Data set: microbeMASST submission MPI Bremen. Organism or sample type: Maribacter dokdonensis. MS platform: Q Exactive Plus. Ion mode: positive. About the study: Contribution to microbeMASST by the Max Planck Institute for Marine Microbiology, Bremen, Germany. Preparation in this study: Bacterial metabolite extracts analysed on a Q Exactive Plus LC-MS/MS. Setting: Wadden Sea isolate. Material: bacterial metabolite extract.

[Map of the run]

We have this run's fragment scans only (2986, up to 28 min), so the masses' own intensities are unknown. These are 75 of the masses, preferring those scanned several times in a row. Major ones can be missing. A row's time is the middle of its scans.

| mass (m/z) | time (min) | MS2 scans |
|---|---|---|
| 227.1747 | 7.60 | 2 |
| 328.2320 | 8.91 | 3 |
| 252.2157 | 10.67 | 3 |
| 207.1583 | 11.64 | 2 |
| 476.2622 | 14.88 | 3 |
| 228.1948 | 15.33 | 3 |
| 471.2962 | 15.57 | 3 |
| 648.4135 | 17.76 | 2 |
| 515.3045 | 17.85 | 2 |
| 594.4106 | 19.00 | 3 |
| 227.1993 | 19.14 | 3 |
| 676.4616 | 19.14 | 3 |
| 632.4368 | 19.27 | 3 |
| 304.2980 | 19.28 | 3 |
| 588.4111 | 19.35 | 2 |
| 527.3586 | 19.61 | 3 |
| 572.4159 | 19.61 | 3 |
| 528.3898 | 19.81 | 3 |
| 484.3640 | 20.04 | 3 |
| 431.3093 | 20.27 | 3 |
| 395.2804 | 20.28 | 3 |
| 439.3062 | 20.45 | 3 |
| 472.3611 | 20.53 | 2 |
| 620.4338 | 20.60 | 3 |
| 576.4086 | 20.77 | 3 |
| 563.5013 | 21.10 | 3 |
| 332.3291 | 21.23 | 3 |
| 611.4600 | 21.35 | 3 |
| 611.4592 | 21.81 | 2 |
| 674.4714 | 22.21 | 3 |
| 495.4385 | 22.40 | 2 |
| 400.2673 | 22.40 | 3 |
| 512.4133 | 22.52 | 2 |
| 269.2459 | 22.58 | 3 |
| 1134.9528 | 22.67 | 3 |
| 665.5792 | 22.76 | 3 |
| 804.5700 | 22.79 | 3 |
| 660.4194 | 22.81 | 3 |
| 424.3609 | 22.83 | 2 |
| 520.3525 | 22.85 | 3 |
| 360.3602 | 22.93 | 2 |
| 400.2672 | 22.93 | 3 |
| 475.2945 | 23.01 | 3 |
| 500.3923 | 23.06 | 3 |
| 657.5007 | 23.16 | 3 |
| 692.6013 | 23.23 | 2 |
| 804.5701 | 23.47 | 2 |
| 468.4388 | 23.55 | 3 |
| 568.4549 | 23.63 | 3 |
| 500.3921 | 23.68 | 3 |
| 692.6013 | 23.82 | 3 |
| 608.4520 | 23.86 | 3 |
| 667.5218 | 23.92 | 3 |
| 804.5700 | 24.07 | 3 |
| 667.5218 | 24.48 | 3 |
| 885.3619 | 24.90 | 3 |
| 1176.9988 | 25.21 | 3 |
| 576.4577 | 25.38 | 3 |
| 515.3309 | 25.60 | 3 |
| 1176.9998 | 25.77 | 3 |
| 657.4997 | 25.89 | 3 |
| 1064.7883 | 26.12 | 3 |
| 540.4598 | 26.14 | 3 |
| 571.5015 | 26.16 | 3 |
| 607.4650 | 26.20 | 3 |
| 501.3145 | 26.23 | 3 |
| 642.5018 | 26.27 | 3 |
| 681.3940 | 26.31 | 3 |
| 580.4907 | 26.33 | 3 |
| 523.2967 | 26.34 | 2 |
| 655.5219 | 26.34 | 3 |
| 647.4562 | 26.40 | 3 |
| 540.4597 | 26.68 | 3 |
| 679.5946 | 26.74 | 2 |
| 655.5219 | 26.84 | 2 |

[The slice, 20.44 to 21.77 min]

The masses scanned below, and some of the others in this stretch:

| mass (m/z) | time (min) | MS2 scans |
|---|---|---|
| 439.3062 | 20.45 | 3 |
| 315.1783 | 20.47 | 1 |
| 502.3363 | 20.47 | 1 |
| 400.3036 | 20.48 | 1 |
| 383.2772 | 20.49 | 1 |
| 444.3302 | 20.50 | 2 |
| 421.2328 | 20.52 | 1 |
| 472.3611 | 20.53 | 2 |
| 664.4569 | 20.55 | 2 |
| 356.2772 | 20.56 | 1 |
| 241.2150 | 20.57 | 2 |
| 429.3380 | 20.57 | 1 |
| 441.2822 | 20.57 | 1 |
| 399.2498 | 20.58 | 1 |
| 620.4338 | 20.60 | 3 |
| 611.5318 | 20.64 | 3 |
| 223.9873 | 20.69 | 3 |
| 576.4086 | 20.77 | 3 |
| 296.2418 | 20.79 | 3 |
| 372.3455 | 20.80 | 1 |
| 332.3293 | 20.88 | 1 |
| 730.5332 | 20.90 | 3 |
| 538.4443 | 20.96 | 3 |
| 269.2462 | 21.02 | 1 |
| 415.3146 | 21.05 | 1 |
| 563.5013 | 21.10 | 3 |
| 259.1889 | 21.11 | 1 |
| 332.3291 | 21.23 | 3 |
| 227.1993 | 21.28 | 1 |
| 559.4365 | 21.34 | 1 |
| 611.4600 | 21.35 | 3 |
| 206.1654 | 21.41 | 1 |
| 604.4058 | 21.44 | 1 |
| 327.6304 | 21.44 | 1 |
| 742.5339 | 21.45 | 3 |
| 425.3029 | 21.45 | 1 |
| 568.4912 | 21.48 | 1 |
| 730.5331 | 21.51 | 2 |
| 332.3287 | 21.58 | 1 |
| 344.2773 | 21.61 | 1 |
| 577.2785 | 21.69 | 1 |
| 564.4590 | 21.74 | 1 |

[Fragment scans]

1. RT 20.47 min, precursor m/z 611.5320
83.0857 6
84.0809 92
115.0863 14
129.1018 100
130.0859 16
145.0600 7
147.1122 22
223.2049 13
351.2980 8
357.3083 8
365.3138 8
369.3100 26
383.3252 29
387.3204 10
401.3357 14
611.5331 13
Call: [M+H]+ of C36H70N2O5; a weak lead is 5-amino-2-(9-undecanoyloxyicosanoylamino)pentanoic acid, CCCCCCCCCCCC(CCCCCCCC(=O)NC(CCCN)C(=O)O)OC(=O)CCCCCCCCCC or something close to it.
Assigned peaks: m/z 83.0857 C6H11+; m/z 84.0809 C5H10N+; m/z 115.0863 C5H11N2O+; m/z 129.1018 C6H13N2O+; m/z 130.0859 C6H12NO2+; m/z 145.0600 C5H9N2O3+; m/z 147.1122 C6H15N2O2+; m/z 223.2049 C15H27O+; m/z 369.3100 C21H41N2O3+; m/z 383.3252 C22H43N2O3+; m/z 387.3204 C21H43N2O4+; m/z 401.3357 C22H45N2O4+; m/z 611.5331 C36H71N2O5+ precursor

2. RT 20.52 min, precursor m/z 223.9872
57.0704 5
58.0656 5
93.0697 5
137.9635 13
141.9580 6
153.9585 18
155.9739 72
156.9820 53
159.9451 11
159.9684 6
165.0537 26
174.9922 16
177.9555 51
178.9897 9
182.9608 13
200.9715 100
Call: Reads as inorganic or metal-containing ion.

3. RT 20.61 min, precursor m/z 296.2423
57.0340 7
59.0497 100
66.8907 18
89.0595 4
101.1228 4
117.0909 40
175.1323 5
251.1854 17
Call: Likely formula C14H30O5 ([M+NH4]+, ion C14H34NO5+).
Assigned peaks: m/z 57.0340 C3H5O+; m/z 59.0497 C3H7O+; m/z 89.0595 C4H9O2+; m/z 117.0909 C6H13O2+; m/z 251.1854 C12H27O5+ loss of C2H7N
Possible structures for C14H30O5 [M+NH4]+ (probability): CCOCC(C)OCC(C)OCC(C)OCC(C)O: 0.27; 2-[2-[2-(2-ethoxypropoxy)propoxy]propoxy]propan-1-ol, CCOC(C)COC(C)COC(C)COC(C)CO: 0.08; CCOCCCOCCCOCCCOCCCO (in silico): 0.03; none of these: 0.62

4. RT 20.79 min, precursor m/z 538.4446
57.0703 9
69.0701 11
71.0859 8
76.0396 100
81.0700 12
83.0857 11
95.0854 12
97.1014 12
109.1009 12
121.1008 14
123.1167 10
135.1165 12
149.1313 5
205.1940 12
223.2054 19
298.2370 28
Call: [M+H]+ of C32H59NO5; a weak lead is CCCCCC=CCCCCCCCC(=O)OC(CCCCCCC)CCCCCCC(=O)NCC(=O)O or something close to it. Class: Carboxylic acids and derivatives.
Assigned peaks: m/z 57.0703 C4H9+; m/z 69.0701 C5H9+; m/z 71.0859 C5H11+; m/z 76.0396 C2H6NO2+; m/z 81.0700 C6H9+; m/z 83.0857 C6H11+; m/z 95.0854 C7H11+; m/z 97.1014 C7H13+; m/z 109.1009 C8H13+; m/z 121.1008 C9H13+; m/z 123.1167 C9H15+; m/z 135.1165 C10H15+; m/z 149.1313 C11H17+; m/z 205.1940 C15H25+; m/z 223.2054 C15H27O+; m/z 298.2370 C17H32NO3+

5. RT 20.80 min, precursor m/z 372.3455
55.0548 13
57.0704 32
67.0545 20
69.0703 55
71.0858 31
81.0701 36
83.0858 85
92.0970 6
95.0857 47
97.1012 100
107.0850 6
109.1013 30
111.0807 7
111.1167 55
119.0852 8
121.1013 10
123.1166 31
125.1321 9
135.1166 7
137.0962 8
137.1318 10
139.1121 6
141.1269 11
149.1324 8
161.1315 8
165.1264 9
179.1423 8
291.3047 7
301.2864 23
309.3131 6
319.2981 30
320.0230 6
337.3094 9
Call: Ion formula C22H46NO3+; adduct and structure open.
Assigned peaks: m/z 55.0548 C4H7+; m/z 57.0704 C4H9+; m/z 67.0545 C5H7+; m/z 69.0703 C5H9+; m/z 71.0858 C5H11+; m/z 81.0701 C6H9+; m/z 83.0858 C6H11+; m/z 95.0857 C7H11+; m/z 97.1012 C7H13+; m/z 107.0850 C8H11+; m/z 109.1013 C8H13+; m/z 111.0807 C7H11O+; m/z 111.1167 C8H15+; m/z 119.0852 C9H11+; m/z 121.1013 C9H13+; m/z 123.1166 C9H15+; m/z 125.1321 C9H17+; m/z 135.1166 C10H15+; m/z 137.0962 C9H13O+; m/z 137.1318 C10H17+; m/z 139.1121 C9H15O+; m/z 141.1269 C9H17O+; m/z 149.1324 C11H17+; m/z 161.1315 C12H17+; m/z 165.1264 C11H17O+; m/z 179.1423 C12H19O+; m/z 291.3047 C21H39+; m/z 319.2981 C22H39O+ loss of 2 H2O + NH3; m/z 337.3094 C22H41O2+ loss of H2O + NH3

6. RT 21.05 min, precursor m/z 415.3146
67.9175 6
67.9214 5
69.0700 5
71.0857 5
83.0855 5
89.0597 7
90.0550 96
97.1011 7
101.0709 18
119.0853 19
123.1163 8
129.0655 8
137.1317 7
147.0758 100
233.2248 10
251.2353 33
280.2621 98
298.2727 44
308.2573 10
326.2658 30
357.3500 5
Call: Likely formula C22H42N2O5 ([M+H]+, ion C22H43N2O5+).
Assigned peaks: m/z 69.0700 C5H9+; m/z 71.0857 C5H11+; m/z 83.0855 C6H11+; m/z 90.0550 C3H8NO2+; m/z 97.1011 C7H13+; m/z 101.0709 C4H9N2O+; m/z 119.0853 C9H11+; m/z 123.1163 C9H15+; m/z 129.0655 C5H9N2O2+; m/z 137.1317 C10H17+; m/z 147.0758 C5H11N2O3+; m/z 280.2621 C18H34NO+ loss of C4H9NO4; m/z 298.2727 C18H36NO2+ loss of C4H7NO3; m/z 308.2573 C19H34NO2+ loss of C3H9NO3

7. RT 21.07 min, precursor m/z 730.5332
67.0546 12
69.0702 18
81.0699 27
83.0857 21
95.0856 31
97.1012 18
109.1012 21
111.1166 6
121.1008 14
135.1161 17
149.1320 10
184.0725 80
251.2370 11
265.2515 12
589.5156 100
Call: Ion formula C40H77NO8P+; adduct and structure open.
Assigned peaks: m/z 67.0546 C5H7+; m/z 69.0702 C5H9+; m/z 81.0699 C6H9+; m/z 83.0857 C6H11+; m/z 95.0856 C7H11+; m/z 97.1012 C7H13+; m/z 109.1012 C8H13+; m/z 111.1166 C8H15+; m/z 121.1008 C9H13+; m/z 135.1161 C10H15+; m/z 149.1320 C11H17+; m/z 184.0725 C5H15NO4P+; m/z 251.2370 C17H31O+; m/z 265.2515 C18H33O+

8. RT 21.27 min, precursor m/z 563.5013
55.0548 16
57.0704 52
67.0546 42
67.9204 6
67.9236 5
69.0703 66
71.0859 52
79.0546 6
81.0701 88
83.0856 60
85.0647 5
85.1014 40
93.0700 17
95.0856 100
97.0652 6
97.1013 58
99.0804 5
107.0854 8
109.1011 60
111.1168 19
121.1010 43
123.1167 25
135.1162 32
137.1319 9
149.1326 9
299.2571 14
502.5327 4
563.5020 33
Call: Likely formula C36H68O5 ([M+H-H2O]+, ion C36H67O4+).
Assigned peaks: m/z 55.0548 C4H7+; m/z 57.0704 C4H9+; m/z 67.0546 C5H7+; m/z 69.0703 C5H9+; m/z 71.0859 C5H11+; m/z 79.0546 C6H7+; m/z 81.0701 C6H9+; m/z 83.0856 C6H11+; m/z 85.0647 C5H9O+; m/z 85.1014 C6H13+; m/z 93.0700 C7H9+; m/z 95.0856 C7H11+; m/z 97.0652 C6H9O+; m/z 97.1013 C7H13+; m/z 99.0804 C6H11O+; m/z 107.0854 C8H11+; m/z 109.1011 C8H13+; m/z 111.1168 C8H15+; m/z 121.1010 C9H13+; m/z 123.1167 C9H15+; m/z 135.1162 C10H15+; m/z 137.1319 C10H17+; m/z 149.1326 C11H17+; m/z 299.2571 C18H35O3+; m/z 563.5020 C36H67O4+ precursor

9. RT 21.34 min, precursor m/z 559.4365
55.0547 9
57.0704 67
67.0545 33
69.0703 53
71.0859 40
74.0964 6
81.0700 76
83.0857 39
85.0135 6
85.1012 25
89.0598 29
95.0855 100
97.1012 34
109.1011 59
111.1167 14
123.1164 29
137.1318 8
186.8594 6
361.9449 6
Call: Ion formula probably C32H63O5S+. This ion alone may not settle the call.
Assigned peaks: m/z 55.0547 C4H7+; m/z 57.0704 C4H9+; m/z 67.0545 C5H7+; m/z 69.0703 C5H9+; m/z 71.0859 C5H11+; m/z 81.0700 C6H9+; m/z 83.0857 C6H11+; m/z 85.1012 C6H13+; m/z 95.0855 C7H11+; m/z 97.1012 C7H13+; m/z 109.1011 C8H13+; m/z 111.1167 C8H15+; m/z 123.1164 C9H15+; m/z 137.1318 C10H17+

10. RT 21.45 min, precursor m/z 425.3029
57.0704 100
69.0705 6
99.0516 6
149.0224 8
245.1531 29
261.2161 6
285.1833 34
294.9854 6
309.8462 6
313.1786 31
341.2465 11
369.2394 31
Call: Ion formula C28H41O3+; adduct and structure open.
Assigned peaks: m/z 57.0704 C4H9+; m/z 69.0705 C5H9+; m/z 149.0224 C8H5O3+; m/z 245.1531 C16H21O2+ loss of C12H20O; m/z 285.1833 C19H25O2+ loss of C9H16O; m/z 313.1786 C20H25O3+ loss of C8H16; m/z 341.2465 C23H33O2+ loss of C5H8O

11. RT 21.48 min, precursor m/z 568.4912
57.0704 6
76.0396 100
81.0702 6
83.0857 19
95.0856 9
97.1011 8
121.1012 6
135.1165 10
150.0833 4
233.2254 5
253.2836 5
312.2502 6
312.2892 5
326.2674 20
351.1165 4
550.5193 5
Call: Ion formula C34H66NO5+; adduct and structure open. Class: Carboxylic acids and derivatives.
Assigned peaks: m/z 57.0704 C4H9+; m/z 76.0396 C2H6NO2+; m/z 81.0702 C6H9+; m/z 83.0857 C6H11+; m/z 95.0856 C7H11+; m/z 97.1011 C7H13+; m/z 121.1012 C9H13+; m/z 135.1165 C10H15+; m/z 233.2254 C17H29+; m/z 312.2892 C19H38NO2+; m/z 326.2674 C19H36NO3+

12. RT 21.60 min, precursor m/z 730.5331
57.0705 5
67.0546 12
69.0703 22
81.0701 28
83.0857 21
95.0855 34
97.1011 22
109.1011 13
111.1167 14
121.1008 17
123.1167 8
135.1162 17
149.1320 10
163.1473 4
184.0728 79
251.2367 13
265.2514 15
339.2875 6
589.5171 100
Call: Ion formula C40H77NO8P+; adduct and structure open. Class: Glycerophospholipids.
Assigned peaks: m/z 57.0705 C4H9+; m/z 67.0546 C5H7+; m/z 69.0703 C5H9+; m/z 81.0701 C6H9+; m/z 83.0857 C6H11+; m/z 95.0855 C7H11+; m/z 97.1011 C7H13+; m/z 109.1011 C8H13+; m/z 111.1167 C8H15+; m/z 121.1008 C9H13+; m/z 123.1167 C9H15+; m/z 135.1162 C10H15+; m/z 149.1320 C11H17+; m/z 163.1473 C12H19+; m/z 184.0728 C5H15NO4P+; m/z 251.2367 C17H31O+; m/z 265.2514 C18H33O+; m/z 339.2875 C21H39O3+; m/z 589.5171 C38H69O4+ loss of C2H8NO4P

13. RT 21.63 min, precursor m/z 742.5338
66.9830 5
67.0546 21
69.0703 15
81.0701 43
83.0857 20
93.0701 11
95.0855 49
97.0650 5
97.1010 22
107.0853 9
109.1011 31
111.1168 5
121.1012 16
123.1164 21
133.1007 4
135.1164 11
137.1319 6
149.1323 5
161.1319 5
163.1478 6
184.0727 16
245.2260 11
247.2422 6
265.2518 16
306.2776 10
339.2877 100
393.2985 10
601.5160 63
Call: Ion formula C41H77NO8P+; adduct and structure open.
Assigned peaks: m/z 67.0546 C5H7+; m/z 69.0703 C5H9+; m/z 81.0701 C6H9+; m/z 83.0857 C6H11+; m/z 93.0701 C7H9+; m/z 95.0855 C7H11+; m/z 97.0650 C6H9O+; m/z 97.1010 C7H13+; m/z 107.0853 C8H11+; m/z 109.1011 C8H13+; m/z 111.1168 C8H15+; m/z 121.1012 C9H13+; m/z 123.1164 C9H15+; m/z 133.1007 C10H13+; m/z 135.1164 C10H15+; m/z 137.1319 C10H17+; m/z 149.1323 C11H17+; m/z 161.1319 C12H17+; m/z 163.1478 C12H19+; m/z 184.0727 C5H15NO4P+; m/z 245.2260 C18H29+; m/z 247.2422 C18H31+; m/z 265.2518 C18H33O+; m/z 306.2776 C20H36NO+; m/z 339.2877 C21H39O3+; m/z 393.2985 C24H41O4+; m/z 601.5160 C39H69O4+ loss of C2H8NO4P

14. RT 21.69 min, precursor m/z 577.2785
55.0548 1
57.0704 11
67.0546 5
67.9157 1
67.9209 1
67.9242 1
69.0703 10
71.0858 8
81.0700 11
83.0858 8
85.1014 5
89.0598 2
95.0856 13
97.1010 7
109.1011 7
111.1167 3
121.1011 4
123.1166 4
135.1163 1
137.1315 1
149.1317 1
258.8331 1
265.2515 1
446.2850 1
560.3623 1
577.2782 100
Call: Low-mass fragments fit 149.1317 C11H17+, 135.1163 C10H15+, 123.1166 C9H15+, 121.1011 C9H13+, 111.1167 C8H15+, 109.1011 C8H13+, 97.1010 C7H13+, 95.0856 C7H11+, 89.0598 C4H9O2+, 85.1014 C6H13+, 83.0858 C6H11+, 81.0700 C6H9+, 71.0858 C5H11+, 69.0703 C5H9+, 67.0546 C5H7+, 55.0548 C4H7+. No confident formula. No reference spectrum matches.

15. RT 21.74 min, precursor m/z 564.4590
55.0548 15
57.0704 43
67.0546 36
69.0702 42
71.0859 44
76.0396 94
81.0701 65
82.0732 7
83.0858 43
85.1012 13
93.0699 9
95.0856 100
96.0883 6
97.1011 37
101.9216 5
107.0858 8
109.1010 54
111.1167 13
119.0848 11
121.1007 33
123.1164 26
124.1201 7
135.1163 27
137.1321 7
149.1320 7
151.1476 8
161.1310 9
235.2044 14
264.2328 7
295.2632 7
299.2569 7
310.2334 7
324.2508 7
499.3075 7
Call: Ion formula probably C34H62NO5+. Class: Carboxylic acids and derivatives.
Assigned peaks: m/z 55.0548 C4H7+; m/z 57.0704 C4H9+; m/z 67.0546 C5H7+; m/z 69.0702 C5H9+; m/z 71.0859 C5H11+; m/z 76.0396 C2H6NO2+; m/z 81.0701 C6H9+; m/z 83.0858 C6H11+; m/z 85.1012 C6H13+; m/z 93.0699 C7H9+; m/z 95.0856 C7H11+; m/z 97.1011 C7H13+; m/z 107.0858 C8H11+; m/z 109.1010 C8H13+; m/z 111.1167 C8H15+; m/z 119.0848 C9H11+; m/z 121.1007 C9H13+; m/z 123.1164 C9H15+; m/z 135.1163 C10H15+; m/z 137.1321 C10H17+; m/z 149.1320 C11H17+; m/z 151.1476 C11H19+; m/z 235.2044 C16H27O+; m/z 264.2328 C17H30NO+; m/z 295.2632 C19H35O2+; m/z 299.2569 C18H35O3+

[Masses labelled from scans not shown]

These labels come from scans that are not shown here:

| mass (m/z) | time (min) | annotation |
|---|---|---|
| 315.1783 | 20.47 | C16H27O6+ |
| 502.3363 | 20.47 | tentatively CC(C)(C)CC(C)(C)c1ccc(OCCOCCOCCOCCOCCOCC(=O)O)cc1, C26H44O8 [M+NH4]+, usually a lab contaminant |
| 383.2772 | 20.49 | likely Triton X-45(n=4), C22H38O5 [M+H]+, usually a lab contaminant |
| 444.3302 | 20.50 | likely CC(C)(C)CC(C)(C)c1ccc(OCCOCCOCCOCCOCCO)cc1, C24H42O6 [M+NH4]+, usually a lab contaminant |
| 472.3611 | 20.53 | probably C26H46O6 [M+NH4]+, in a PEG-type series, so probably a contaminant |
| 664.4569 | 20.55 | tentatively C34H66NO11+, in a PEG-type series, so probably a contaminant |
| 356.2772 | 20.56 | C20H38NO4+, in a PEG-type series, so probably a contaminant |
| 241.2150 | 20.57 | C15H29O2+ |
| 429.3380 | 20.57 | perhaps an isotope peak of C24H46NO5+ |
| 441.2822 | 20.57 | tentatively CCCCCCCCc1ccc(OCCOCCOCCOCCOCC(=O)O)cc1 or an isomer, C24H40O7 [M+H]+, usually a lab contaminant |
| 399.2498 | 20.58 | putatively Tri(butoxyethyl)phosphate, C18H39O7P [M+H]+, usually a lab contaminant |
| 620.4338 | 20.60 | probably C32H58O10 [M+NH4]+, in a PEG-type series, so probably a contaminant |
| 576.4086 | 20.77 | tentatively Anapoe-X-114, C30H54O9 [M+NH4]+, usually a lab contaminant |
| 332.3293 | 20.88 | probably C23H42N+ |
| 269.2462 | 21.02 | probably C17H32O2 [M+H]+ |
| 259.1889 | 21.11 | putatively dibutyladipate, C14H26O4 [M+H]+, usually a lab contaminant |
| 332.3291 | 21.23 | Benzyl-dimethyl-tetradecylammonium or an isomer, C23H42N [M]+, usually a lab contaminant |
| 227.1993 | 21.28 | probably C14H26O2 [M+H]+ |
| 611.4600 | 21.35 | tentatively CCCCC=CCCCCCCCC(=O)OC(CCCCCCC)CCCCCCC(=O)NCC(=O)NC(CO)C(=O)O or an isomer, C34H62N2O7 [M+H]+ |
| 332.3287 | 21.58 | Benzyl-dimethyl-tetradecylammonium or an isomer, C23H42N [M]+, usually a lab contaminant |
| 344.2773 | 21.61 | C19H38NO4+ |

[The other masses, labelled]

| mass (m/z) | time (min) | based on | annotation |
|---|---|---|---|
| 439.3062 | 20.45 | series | probably an ethoxylated polymer, in a series 44.026 Da apart in neutral mass |
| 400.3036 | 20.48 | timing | probably [M+NH4]+ of the molecule that gives 383.2772 (likely Triton X-45(n=4)), usually a lab contaminant |
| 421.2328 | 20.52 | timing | probably [M+K]+ of the molecule that gives 383.2772 (likely Triton X-45(n=4)), usually a lab contaminant |
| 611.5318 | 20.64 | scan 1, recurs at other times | tentatively 5-amino-2-(9-undecanoyloxyicosanoylamino)pentanoic acid or an isomer, C36H70N2O5 [M+H]+ (perhaps background, or a peak's tail) |
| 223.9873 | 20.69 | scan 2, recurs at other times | probably an inorganic or metal-containing ion (perhaps background, or a peak's tail) |
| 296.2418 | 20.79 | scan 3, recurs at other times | probably C14H30O5 [M+NH4]+ (perhaps background, or a peak's tail) |
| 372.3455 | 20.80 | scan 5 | C22H46NO3+ |
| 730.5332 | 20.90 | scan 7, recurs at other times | C40H77NO8P+ (perhaps background, or a peak's tail) |
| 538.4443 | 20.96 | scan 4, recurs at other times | tentatively CCCCCC=CCCCCCCCC(=O)OC(CCCCCCC)CCCCCCC(=O)NCC(=O)O or an isomer, C32H59NO5 [M+H]+ (perhaps background, or a peak's tail) |
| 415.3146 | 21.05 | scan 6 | probably C22H42N2O5 [M+H]+ |
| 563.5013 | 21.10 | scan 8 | probably C36H68O5 [M+H-H2O]+ |
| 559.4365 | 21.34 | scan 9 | tentatively C32H63O5S+ |
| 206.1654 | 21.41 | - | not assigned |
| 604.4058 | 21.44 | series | probably an ethoxylated polymer, in a series 44.026 Da apart in neutral mass |
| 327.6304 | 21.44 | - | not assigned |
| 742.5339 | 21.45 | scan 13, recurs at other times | C41H77NO8P+ (perhaps background, or a peak's tail) |
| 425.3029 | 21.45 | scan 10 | C28H41O3+ |
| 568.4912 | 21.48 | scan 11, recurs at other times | C34H66NO5+ (perhaps background, or a peak's tail) |
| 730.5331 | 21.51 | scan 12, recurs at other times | C40H77NO8P+ (perhaps background, or a peak's tail) |
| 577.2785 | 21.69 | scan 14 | not assigned |
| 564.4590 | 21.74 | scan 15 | tentatively C34H62NO5+ |

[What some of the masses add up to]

- At 20.49 min, 3 masses probably come from one molecule, likely Triton X-45(n=4) (C22H38O5), usually a lab contaminant: 383.2772 [M+H]+, 400.3036 [M+NH4]+ and 421.2328 [M+K]+.